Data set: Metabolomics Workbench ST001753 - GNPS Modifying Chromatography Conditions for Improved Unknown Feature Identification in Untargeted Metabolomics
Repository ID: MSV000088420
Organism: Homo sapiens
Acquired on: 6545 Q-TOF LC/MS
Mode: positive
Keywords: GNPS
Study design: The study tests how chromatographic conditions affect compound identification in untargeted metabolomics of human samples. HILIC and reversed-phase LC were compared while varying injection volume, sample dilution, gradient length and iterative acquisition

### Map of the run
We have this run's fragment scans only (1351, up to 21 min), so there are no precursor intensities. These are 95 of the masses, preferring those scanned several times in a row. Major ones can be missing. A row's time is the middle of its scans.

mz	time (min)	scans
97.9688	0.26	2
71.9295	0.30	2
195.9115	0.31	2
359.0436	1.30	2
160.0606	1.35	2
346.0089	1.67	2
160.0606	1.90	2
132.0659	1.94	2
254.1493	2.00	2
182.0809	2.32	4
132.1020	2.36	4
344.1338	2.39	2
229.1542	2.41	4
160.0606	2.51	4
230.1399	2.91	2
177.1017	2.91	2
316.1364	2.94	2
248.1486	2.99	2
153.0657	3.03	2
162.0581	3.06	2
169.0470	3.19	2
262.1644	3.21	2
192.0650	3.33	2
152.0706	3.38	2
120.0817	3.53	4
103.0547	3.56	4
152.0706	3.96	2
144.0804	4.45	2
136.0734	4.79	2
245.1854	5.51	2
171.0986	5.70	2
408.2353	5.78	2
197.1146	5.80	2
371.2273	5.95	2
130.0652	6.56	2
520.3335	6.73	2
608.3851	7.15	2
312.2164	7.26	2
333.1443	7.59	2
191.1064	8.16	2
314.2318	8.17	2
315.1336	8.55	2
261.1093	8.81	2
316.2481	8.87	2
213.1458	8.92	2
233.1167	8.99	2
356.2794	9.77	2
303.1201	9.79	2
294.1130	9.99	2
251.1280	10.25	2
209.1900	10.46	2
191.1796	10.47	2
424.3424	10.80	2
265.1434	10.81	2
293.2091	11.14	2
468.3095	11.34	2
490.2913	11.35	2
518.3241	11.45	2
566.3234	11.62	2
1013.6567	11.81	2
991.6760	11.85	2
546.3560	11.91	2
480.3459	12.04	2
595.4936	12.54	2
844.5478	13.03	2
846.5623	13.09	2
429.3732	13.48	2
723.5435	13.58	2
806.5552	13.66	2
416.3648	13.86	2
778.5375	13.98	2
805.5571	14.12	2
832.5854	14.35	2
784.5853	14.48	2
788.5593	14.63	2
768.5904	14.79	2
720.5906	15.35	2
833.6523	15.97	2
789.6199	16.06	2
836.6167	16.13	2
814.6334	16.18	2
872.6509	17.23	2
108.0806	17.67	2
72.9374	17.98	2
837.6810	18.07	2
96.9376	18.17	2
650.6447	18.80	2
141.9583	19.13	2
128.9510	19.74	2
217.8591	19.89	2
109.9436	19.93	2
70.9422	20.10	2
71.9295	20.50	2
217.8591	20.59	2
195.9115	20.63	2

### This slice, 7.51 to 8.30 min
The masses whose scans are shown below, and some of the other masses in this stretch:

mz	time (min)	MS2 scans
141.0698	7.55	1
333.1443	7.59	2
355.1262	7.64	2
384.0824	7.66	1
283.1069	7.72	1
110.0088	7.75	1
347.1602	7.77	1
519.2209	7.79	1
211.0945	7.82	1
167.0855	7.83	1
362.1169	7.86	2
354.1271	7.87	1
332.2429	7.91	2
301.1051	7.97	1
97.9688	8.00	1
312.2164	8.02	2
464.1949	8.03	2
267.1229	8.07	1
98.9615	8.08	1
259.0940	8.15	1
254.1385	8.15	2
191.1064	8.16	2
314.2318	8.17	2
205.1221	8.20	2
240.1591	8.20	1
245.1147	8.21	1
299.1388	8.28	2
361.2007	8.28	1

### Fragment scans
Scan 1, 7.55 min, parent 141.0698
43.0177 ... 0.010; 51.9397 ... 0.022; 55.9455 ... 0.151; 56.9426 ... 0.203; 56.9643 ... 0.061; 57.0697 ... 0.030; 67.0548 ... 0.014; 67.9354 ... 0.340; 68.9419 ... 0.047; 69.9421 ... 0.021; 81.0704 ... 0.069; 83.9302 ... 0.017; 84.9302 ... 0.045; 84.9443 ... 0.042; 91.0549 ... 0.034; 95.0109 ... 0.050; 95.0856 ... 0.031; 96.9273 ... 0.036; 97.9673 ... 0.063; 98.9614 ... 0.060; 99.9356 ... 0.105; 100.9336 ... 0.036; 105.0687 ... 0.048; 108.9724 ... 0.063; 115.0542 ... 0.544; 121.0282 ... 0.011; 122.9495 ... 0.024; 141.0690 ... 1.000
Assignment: Best ion formula, uncertain: C11H9+. This spectrum alone may not be enough to confirm it.

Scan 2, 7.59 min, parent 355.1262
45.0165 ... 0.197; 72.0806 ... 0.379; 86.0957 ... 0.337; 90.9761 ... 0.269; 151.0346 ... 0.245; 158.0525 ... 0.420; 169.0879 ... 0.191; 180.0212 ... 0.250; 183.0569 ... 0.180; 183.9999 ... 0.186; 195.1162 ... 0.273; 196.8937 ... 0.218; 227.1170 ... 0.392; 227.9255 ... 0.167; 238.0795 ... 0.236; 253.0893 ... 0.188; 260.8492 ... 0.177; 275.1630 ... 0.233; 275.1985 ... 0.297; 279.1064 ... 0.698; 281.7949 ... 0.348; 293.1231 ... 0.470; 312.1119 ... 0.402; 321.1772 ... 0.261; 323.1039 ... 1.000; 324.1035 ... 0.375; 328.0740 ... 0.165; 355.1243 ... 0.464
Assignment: Ion formula C17H20N2NaO5+; adduct and structure open. Another ion of the same compound would help confirm this.

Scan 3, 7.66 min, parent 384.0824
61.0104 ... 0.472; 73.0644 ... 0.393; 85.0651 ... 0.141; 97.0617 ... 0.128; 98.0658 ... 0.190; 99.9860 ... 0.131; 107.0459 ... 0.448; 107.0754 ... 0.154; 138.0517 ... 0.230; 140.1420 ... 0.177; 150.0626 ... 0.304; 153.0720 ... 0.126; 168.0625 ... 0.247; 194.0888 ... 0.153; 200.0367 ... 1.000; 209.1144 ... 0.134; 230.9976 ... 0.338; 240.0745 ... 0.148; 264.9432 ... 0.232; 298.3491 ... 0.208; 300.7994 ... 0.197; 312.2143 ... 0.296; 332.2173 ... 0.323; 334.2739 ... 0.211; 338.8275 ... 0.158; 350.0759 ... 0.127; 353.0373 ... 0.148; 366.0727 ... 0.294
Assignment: Tentatively Pantoprazole, COc1ccnc(CS(=O)c2nc3cc(OC(F)F)ccc3[nH]2)c1OC (C16H15F2N3O4S, [M+H]+). (p = 0.58).
Peak formulas, by exact mass:
- 366.0727 C16H14F2N3O3S+ loss of H2O
- 200.0367 C8H10NO3S+
- 168.0625 C9H8F2N+
- 153.0720 C6H11F2O2+
- 107.0459 C2H7N2O3+
- 85.0651 C5H9O+
- 73.0644 C4H9O+
- 61.0104 C2H5S+
Structure candidates for C16H15F2N3O4S [M+H]+, most likely first:
- Pantoprazole, COc1ccnc(CS(=O)c2nc3cc(OC(F)F)ccc3[nH]2)c1OC 0.58
- not listed 0.42

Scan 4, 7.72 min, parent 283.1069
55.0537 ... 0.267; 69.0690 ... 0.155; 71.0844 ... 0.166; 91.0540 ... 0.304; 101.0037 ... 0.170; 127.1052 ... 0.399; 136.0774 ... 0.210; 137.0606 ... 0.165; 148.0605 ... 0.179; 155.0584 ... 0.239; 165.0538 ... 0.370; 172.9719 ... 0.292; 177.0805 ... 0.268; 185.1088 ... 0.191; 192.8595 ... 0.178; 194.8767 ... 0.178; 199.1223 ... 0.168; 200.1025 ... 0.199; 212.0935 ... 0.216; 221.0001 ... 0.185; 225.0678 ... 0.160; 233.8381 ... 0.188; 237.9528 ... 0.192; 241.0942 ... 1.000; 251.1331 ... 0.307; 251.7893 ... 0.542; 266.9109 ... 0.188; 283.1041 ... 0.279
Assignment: Fragments with one fitting formula: 91.0540 C7H7+, 69.0690 C5H9+, 55.0537 C4H7+.

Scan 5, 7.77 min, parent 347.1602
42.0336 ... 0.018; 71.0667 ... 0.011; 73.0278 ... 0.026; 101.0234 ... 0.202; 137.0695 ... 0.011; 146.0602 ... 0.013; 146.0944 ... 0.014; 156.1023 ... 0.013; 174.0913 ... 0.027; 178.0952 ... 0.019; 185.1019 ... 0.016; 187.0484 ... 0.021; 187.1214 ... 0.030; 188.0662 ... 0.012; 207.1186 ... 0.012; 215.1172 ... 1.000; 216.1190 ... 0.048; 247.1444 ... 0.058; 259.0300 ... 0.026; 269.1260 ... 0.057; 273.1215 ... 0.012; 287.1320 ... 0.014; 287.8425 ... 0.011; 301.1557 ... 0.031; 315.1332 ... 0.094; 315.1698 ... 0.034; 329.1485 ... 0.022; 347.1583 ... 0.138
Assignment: Likely formula C18H22N2O5 ([M+H]+, ion C18H23N2O5+). (p = 0.89).
Peak formulas, by exact mass:
- 347.1583 precursor
- 315.1332 C17H19N2O4+ loss of CH4O
- 247.1444 C14H19N2O2+
- 215.1172 C13H15N2O+
- 101.0234 C4H5O3+

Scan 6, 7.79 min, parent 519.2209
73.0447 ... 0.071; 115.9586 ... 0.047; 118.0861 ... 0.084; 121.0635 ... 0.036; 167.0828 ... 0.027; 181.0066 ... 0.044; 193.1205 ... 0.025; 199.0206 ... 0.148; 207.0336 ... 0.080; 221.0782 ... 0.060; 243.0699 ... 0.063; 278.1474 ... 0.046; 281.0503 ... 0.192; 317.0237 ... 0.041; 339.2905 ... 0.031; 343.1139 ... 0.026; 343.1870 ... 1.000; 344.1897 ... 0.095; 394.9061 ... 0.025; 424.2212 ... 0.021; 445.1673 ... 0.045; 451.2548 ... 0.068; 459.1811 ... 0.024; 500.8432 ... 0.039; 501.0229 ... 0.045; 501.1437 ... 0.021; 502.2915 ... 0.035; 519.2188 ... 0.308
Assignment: Best ion formula, uncertain: C25H36NaO10+. (p = 0.80).
Peak formulas, by exact mass:
- 519.2188 precursor
- 343.1870 C19H28NaO4+
- 281.0503 C9H13O10+
- 243.0699 C7H15O9+
- 221.0782 C10H14NaO4+
- 199.0206 C6H8NaO6+

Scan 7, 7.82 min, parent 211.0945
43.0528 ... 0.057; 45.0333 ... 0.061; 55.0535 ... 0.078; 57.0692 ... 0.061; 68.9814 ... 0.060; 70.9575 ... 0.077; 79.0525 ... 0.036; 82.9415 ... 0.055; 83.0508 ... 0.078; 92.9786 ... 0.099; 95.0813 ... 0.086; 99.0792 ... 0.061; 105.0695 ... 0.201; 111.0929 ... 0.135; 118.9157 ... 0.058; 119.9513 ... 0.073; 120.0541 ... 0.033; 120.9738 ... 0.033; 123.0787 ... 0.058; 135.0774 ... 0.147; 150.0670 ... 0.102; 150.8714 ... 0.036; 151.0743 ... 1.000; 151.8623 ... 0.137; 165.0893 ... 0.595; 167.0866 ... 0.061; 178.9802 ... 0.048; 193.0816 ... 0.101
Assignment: Losses from the precursor: CH2O2 to 165.0893. Fragments with one fitting formula: 105.0695 C8H9+, 57.0692 C4H9+, 55.0535 C4H7+, 45.0333 C2H5O+.

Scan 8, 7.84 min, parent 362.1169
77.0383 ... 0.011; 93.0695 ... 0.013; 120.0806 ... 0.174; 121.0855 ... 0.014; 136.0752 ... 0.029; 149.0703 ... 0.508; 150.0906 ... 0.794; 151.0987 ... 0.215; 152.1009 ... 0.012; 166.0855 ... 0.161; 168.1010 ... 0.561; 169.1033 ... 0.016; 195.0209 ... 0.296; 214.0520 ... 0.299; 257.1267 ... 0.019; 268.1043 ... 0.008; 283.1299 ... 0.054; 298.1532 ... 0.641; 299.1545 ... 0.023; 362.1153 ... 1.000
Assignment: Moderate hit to Omeprazole sulfone, COc1ccc2[nH]c(S(=O)(=O)Cc3ncc(C)c(OC)c3C)nc2c1; C17H19N3O4S as [M+H]+. The formula is firmer than the structure.
Peak formulas, by exact mass:
- 362.1153 precursor
- 298.1532 C17H20N3O2+ loss of O2S
- 168.1010 C9H14NO2+
- 166.0855 C9H12NO2+
- 151.0987 C9H13NO+•
- 150.0906 C9H12NO+
- 149.0703 C8H9N2O+
- 136.0752 C8H10NO+
- 120.0806 C8H10N+
- 93.0695 C7H9+
- 77.0383 C6H5+

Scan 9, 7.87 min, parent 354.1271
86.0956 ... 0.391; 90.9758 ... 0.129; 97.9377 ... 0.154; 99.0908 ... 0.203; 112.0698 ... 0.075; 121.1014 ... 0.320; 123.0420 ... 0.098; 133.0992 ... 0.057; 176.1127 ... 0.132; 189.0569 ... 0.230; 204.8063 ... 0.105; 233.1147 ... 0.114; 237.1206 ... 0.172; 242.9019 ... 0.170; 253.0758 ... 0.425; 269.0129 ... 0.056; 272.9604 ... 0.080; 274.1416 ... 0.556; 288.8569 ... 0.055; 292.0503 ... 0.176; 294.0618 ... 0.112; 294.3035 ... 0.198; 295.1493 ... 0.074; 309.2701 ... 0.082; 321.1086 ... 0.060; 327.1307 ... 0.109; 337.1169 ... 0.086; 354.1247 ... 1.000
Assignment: Fragments with one fitting formula: 121.1014 C9H13+, 99.0908 C5H11N2+, 86.0956 C5H12N+.

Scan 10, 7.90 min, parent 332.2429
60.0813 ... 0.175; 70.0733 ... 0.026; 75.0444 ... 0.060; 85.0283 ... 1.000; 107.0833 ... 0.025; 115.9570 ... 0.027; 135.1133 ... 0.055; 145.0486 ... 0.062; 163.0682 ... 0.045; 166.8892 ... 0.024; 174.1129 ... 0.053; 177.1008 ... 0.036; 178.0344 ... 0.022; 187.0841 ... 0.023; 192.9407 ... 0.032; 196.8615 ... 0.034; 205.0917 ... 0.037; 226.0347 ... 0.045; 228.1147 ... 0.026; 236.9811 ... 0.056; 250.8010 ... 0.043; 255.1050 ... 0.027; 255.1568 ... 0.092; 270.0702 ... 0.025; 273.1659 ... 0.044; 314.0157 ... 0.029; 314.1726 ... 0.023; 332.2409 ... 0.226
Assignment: Level 3: CAR 10:0;O | C17H33NO5 | [M+H]+.
Peak formulas, by exact mass:
- 332.2409 precursor
- 174.1129 C8H16NO3+
- 145.0486 C6H9O4+
- 85.0283 C4H5O2+
- 75.0444 C3H7O2+
- 60.0813 C3H10N+

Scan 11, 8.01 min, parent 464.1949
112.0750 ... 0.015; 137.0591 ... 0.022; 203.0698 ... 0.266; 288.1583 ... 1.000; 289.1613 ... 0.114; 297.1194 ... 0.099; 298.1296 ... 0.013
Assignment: Formula candidates: C20H34NO9S+, score 0.39.

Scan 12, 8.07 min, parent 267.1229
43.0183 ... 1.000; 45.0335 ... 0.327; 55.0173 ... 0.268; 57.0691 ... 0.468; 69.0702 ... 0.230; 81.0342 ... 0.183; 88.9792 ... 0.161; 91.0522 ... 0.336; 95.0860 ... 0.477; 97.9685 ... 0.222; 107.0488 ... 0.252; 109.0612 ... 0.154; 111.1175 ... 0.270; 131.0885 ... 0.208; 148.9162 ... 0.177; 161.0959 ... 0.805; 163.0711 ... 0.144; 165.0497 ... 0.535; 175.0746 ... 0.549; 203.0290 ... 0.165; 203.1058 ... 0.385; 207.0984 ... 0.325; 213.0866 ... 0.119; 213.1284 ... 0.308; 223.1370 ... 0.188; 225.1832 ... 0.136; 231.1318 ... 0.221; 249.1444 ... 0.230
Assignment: Ion formula C14H19O5+; adduct and structure open. (p = 0.97).
Peak formulas, by exact mass:
- 203.1058 C13H15O2+ loss of CH2O2 + H2O
- 175.0746 C11H11O2+ loss of C3H8O3
- 161.0959 C11H13O+
- 111.1175 C8H15+
- 107.0488 C7H7O+
- 95.0860 C7H11+
- 81.0342 C5H5O+
- 69.0702 C5H9+
- 57.0691 C4H9+
- 55.0173 C3H3O+
- 45.0335 C2H5O+
- 43.0183 C2H3O+

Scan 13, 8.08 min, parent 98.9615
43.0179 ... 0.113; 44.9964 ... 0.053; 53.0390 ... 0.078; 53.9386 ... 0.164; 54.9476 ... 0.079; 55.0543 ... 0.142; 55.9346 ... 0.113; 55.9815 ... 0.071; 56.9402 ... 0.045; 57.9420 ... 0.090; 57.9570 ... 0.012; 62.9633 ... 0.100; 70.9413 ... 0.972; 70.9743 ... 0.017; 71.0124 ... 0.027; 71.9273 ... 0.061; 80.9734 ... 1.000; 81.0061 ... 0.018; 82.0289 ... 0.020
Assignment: Reads as inorganic or metal-containing ion. (p = 0.80)

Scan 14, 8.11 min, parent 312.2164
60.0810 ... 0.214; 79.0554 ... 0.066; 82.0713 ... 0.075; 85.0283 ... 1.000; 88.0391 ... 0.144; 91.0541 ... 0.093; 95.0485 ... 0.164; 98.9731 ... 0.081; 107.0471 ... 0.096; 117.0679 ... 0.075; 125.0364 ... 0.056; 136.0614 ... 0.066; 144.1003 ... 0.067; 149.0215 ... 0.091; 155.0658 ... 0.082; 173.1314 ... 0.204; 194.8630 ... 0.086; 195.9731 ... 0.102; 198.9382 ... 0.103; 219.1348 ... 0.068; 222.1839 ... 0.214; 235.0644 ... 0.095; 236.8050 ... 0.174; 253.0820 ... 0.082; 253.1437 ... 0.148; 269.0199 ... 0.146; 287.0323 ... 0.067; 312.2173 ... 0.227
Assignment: CAR 10:2, C17H29NO4, [M+H]+; acylcarnitine by its class-specific fragments.
Peak formulas, by exact mass:
- 312.2173 precursor
- 253.1437 C14H21O4+ loss of C3H9N
- 222.1839 C14H24NO+ loss of C3H6O3
- 95.0485 C6H7O+
- 91.0541 C7H7+
- 88.0391 C3H6NO2+
- 85.0283 C4H5O2+
- 60.0810 C3H10N+

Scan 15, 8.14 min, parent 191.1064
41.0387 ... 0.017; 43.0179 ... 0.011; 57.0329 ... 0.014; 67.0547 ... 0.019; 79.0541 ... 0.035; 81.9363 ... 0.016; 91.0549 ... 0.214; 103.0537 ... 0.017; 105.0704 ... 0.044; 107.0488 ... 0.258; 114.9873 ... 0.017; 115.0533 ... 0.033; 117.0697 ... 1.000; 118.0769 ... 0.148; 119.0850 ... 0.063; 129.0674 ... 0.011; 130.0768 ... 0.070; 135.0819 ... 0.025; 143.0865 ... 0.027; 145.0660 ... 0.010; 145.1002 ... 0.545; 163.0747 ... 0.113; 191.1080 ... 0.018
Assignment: Ion formula C12H15O2+; adduct and structure open. (p = 1.00).
Peak formulas, by exact mass:
- 191.1080 precursor
- 163.0747 C10H11O2+ loss of C2H4
- 145.1002 C11H13+ loss of CH2O2
- 119.0850 C9H11+ loss of C3H4O2
- 118.0769 C9H10+•
- 117.0697 C9H9+ loss of C3H6O2
- 107.0488 C7H7O+ loss of C5H8O
- 105.0704 C8H9+ loss of C4H6O2
- 91.0549 C7H7+

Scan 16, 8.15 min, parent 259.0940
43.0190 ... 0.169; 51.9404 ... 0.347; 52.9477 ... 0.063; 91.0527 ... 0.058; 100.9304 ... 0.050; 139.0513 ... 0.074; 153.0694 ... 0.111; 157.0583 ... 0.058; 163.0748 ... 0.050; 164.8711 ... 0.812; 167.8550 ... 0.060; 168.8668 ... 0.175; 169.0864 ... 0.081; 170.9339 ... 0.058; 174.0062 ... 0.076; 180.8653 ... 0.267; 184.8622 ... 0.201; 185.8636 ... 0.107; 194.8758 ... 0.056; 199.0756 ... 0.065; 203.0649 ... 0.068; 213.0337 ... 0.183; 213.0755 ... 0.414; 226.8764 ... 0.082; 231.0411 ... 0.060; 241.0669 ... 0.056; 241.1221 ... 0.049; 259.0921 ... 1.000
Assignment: Ion formula C13H16NaO4+; adduct and structure open. Another ion of the same compound would help confirm this. Some main peaks are unassigned, so the spectrum may be mixed.

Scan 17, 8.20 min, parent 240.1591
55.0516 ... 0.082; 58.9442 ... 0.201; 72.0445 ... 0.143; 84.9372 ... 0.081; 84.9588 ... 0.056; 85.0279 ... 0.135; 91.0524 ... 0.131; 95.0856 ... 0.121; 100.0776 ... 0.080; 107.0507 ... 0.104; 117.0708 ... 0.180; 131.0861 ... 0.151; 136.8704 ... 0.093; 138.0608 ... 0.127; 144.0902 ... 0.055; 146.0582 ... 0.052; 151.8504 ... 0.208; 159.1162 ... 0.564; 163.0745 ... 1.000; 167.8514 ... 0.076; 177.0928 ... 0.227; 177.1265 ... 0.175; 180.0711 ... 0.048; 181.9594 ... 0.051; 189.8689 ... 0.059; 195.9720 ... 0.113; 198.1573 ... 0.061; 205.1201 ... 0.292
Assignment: Ion formula C13H22NO3+; adduct and structure open. (p = 0.99).
Peak formulas, by exact mass:
- 177.1265 C12H17O+ loss of CH5NO2
- 163.0745 C10H11O2+
- 159.1162 C12H15+
- 131.0861 C10H11+
- 95.0856 C7H11+
- 85.0279 C4H5O2+
- 72.0445 C3H6NO+
Structure candidates for C13H18O3 [M+NH4]+, most likely first:
- 2-Hydroxyibuprofen, CC(C(=O)O)c1ccc(CC(C)(C)O)cc1 0.28
- 3-Hydroxyibuprofen, CC(CO)Cc1ccc(C(C)C(=O)O)cc1 0.05
- not listed 0.67

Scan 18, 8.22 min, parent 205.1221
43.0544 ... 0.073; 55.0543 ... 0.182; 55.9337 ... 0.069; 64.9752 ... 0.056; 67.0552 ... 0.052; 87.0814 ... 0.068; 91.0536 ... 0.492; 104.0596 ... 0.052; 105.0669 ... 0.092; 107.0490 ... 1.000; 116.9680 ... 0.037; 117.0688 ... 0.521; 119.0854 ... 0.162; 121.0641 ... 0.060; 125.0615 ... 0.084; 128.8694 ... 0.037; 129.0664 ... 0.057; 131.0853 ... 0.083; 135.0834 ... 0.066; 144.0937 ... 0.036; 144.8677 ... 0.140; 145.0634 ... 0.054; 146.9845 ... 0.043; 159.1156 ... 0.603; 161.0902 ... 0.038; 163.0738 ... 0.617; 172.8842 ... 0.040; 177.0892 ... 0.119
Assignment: Best ion formula, uncertain: C13H17O2+. Another ion of the same compound would help confirm this. (p = 0.82).
Peak formulas, by exact mass:
- 159.1156 C12H15+ loss of CH2O2
- 131.0853 C10H11+ loss of C3H6O2
- 121.0641 C8H9O+ loss of C5H8O
- 119.0854 C9H11+ loss of C4H6O2
- 117.0688 C9H9+ loss of C4H8O2
- 107.0490 C7H7O+ loss of C6H10O
- 91.0536 C7H7+
- 55.0543 C4H7+
- 43.0544 C3H7+

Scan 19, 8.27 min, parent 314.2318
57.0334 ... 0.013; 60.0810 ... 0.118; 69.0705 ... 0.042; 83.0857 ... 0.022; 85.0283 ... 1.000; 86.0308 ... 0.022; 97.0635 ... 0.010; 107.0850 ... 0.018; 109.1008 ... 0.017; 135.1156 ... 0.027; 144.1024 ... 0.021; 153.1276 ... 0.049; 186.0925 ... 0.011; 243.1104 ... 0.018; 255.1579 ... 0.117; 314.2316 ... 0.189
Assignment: C17H32NO4, seen as [M]+: CAR 10:1.
Peak formulas, by exact mass:
- 314.2316 precursor
- 255.1579 C14H23O4+ loss of C3H9N
- 153.1276 C10H17O+
- 135.1156 C10H15+
- 85.0283 C4H5O2+
- 60.0810 C3H10N+

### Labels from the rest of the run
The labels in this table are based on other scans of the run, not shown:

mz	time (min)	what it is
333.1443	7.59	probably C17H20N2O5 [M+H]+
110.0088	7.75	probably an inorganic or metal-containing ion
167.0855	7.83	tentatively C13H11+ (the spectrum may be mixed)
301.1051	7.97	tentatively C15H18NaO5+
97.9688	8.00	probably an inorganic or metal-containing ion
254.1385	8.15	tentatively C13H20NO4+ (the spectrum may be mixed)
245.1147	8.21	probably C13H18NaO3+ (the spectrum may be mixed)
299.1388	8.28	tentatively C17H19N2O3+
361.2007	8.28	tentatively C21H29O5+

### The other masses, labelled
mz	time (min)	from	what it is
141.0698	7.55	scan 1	tentatively C11H9+
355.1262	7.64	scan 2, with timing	probably [M+Na]+ of the molecule that gives 333.1443 (C17H20N2O5)
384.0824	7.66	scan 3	tentatively Pantoprazole, C16H15F2N3O4S [M+H]+
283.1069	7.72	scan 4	unassigned
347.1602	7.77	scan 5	probably C18H22N2O5 [M+H]+
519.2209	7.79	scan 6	tentatively C25H36NaO10+
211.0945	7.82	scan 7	unassigned
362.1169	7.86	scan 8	tentatively Omeprazole sulfone or an isomer, C17H19N3O4S [M+H]+
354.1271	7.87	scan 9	unassigned
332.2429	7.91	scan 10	CAR 10:0;O, C17H33NO5 [M+H]+
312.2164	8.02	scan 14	CAR 10:2, C17H29NO4 [M+H]+
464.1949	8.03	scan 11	unassigned
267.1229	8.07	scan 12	C14H19O5+
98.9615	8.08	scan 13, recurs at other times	probably an inorganic or metal-containing ion (perhaps background, or a peak's tail)
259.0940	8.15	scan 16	probably C13H16NaO4+ (the spectrum may be mixed)
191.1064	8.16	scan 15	C12H15O2+
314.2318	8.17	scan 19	putatively CAR 10:1, C17H32NO4 [M]+
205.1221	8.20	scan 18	tentatively C13H17O2+
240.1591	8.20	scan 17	C13H22NO3+

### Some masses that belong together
- At 7.59 min, 2 masses probably come from one molecule, C17H20N2O5: 333.1443 [M+H]+ and 355.1262 [M+Na]+.